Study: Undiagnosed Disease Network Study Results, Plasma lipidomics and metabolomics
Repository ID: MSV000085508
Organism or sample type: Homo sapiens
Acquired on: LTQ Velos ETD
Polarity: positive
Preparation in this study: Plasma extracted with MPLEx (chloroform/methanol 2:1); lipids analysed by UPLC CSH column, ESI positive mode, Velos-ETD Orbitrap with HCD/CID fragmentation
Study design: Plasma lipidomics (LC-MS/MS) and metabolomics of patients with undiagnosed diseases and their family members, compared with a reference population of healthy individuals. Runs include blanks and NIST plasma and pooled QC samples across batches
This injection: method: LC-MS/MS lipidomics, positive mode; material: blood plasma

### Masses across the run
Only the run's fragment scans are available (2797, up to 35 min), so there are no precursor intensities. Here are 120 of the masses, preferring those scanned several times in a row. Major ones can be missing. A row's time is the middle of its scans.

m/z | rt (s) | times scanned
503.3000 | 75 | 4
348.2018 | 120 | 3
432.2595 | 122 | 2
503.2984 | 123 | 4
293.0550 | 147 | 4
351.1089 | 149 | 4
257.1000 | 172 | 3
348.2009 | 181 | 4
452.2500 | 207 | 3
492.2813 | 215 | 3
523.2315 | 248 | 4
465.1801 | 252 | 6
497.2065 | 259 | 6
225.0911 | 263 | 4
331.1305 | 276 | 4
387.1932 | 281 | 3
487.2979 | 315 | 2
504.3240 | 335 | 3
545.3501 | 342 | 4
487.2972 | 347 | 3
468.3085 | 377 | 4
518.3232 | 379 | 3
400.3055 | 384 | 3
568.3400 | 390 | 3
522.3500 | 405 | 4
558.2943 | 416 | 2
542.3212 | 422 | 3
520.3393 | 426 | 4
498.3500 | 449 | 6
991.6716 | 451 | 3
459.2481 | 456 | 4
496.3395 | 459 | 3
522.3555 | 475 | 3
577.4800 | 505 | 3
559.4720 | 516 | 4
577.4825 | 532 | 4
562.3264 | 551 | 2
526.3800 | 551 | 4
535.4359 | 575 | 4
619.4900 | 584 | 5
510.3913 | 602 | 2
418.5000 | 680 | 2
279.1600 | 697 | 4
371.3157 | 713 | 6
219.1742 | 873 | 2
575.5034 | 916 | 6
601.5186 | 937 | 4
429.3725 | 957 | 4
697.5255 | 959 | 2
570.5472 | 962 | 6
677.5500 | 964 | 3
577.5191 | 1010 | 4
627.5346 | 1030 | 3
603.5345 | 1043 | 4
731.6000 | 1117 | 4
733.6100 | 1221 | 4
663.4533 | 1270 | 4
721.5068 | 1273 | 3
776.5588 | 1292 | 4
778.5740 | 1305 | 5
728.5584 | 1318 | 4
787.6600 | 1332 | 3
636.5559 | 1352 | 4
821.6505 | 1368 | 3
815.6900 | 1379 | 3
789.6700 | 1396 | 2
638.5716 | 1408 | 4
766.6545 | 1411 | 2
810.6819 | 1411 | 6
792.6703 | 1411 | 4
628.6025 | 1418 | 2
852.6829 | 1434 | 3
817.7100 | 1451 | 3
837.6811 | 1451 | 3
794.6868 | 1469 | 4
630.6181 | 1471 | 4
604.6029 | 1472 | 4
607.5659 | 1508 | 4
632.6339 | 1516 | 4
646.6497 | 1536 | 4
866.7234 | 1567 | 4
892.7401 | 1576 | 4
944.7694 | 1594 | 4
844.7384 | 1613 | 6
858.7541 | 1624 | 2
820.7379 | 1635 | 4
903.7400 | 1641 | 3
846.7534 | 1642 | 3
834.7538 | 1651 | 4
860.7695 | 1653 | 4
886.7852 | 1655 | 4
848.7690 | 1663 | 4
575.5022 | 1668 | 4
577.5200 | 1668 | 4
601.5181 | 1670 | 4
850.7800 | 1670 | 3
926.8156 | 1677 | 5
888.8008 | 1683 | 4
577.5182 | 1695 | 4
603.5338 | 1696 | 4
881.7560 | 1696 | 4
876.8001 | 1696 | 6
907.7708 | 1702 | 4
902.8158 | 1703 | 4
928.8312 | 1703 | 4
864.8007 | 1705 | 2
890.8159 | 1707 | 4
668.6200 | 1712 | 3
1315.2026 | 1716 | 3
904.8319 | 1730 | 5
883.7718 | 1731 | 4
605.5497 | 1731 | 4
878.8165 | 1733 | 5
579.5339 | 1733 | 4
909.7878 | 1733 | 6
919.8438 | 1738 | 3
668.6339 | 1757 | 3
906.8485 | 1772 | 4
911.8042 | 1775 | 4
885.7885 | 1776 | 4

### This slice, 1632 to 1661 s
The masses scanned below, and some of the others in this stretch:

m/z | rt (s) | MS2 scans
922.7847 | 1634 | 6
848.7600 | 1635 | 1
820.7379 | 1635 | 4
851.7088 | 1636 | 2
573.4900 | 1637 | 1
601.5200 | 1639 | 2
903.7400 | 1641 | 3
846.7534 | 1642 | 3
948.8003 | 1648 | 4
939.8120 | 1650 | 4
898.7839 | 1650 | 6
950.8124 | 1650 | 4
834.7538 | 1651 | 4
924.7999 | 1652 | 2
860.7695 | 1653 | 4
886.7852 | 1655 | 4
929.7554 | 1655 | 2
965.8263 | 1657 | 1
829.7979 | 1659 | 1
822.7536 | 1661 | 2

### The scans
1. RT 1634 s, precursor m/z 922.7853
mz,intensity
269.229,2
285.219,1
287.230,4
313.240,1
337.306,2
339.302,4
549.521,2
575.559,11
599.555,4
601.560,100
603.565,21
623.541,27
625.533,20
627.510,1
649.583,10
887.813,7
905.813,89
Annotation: The ion is C59H104NO6+.

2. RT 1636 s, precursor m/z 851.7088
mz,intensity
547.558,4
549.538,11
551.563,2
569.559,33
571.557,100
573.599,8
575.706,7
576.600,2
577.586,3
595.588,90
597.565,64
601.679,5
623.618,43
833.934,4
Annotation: The ion is C53H96NaO6+. A better scan would help confirm this.

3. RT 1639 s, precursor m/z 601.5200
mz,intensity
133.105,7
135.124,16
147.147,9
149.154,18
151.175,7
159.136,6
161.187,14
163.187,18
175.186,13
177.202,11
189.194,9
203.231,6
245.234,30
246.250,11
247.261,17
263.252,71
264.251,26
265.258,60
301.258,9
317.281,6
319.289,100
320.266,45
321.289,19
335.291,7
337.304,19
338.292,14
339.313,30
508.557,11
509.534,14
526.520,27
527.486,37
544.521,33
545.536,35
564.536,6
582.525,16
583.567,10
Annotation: Ion formula probably C39H69O4+. A better scan would help confirm this. Much of the strong signal is not assigned to this ion.

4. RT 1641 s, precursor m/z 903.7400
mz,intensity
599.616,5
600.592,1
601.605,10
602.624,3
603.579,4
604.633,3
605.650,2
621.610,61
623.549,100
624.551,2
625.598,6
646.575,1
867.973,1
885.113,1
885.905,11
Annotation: The ion is C57H100NaO6+. A better scan would help confirm this.

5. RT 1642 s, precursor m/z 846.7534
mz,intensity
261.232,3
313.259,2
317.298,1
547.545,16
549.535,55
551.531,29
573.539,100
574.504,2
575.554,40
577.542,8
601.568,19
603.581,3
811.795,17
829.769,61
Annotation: The ion is C53H100NO6+. A better scan would help confirm this. Much of the strong signal is not assigned to this ion.

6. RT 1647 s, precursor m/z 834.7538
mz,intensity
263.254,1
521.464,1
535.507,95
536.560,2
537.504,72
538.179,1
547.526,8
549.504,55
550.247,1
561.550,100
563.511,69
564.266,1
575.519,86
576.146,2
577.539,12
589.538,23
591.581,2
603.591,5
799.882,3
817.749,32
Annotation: The ion is C52H100NO6+.

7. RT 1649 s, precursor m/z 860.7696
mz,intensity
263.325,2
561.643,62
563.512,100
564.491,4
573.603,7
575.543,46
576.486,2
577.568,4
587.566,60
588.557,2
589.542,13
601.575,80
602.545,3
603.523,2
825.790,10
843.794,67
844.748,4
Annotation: Ion formula probably C54H102NO6+.

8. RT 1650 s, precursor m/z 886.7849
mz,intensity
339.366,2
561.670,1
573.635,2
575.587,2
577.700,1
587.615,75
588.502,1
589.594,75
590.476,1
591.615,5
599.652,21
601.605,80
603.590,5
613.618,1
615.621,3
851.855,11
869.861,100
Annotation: The ion is C56H104NO6+. A better scan would help confirm this.

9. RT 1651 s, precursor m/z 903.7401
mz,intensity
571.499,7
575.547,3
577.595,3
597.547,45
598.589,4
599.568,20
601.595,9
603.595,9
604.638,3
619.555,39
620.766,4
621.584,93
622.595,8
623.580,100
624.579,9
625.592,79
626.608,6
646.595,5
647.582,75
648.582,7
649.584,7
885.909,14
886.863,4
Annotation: Ion formula probably C57H100NaO6+. A better scan would help confirm this.

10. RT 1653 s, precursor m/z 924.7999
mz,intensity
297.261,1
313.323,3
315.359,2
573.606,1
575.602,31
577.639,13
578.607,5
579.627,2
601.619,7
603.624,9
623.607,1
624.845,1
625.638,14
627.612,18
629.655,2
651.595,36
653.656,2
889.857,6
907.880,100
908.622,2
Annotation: Ion formula probably C59H106NO6+.

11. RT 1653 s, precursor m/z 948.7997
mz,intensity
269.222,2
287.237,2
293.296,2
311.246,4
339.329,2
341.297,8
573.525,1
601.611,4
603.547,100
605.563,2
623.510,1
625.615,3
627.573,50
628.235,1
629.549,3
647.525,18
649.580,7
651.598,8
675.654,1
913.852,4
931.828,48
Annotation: The ion is C61H106NO6+. A better scan would help confirm this.

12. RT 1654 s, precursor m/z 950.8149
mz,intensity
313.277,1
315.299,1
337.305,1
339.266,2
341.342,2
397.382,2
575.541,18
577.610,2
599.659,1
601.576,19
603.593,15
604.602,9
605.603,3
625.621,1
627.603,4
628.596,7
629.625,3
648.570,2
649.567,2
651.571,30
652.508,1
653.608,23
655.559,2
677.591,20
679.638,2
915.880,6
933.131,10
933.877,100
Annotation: Ion formula probably C61H108NO6+.

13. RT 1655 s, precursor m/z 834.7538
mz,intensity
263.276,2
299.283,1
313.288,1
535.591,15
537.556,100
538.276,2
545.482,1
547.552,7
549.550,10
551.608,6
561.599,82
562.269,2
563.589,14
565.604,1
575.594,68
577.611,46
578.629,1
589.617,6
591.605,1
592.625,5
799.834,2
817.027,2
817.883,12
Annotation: Ion formula probably C52H100NO6+. A better scan would help confirm this.

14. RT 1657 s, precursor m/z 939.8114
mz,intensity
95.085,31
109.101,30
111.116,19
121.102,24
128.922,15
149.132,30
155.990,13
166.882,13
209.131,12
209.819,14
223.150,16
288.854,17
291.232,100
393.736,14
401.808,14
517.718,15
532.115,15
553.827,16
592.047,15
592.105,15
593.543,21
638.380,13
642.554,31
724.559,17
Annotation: Ion formula probably C59H107N2O6+. Another ion of the same compound would help confirm this. Estimated probability 0.85.
Fragment ions:
  593.543 C40H69N2O+
  291.232 C19H31O2+
  149.132 C11H17+
  121.102 C9H13+
  111.116 C8H15+
  109.101 C8H13+
  95.085 C7H11+

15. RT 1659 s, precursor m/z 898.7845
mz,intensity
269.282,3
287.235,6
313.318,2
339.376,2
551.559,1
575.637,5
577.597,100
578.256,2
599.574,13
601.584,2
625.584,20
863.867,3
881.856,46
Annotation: Ion formula probably C57H104NO6+.

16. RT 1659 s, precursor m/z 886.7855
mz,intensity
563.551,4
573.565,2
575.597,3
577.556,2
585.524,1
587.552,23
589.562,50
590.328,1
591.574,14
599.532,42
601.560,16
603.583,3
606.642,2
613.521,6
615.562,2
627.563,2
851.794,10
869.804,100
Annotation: The ion is C56H104NO6+.

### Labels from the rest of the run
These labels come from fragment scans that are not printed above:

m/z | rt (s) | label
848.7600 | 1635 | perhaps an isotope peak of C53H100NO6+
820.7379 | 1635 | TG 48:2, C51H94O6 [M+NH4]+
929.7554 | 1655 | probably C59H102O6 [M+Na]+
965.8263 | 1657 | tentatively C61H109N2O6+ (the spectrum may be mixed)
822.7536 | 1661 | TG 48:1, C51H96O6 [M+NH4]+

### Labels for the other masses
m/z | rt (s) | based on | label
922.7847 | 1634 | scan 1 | probably C59H104NO6+
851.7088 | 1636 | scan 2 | probably C53H96NaO6+
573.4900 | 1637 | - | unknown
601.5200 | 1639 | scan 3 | tentatively C39H69O4+ (the spectrum may be mixed)
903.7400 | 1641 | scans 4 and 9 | probably C57H100NaO6+
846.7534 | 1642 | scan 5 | probably C53H100NO6+ (the spectrum may be mixed)
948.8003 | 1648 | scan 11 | probably C61H106NO6+
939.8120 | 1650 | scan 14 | tentatively C59H107N2O6+
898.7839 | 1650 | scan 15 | tentatively C57H104NO6+
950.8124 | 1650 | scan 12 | tentatively C61H108NO6+
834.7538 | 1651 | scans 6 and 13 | probably C52H100NO6+
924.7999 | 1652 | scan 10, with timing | probably [M+NH4]+ of the molecule that gives 929.7554 (C59H102O6)
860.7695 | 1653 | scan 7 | tentatively C54H102NO6+
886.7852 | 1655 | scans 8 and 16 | probably C56H104NO6+
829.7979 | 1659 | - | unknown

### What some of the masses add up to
- At 1655 s, 2 masses probably come from one molecule, C59H102O6: 929.7554 [M+Na]+ and 924.7999 [M+NH4]+.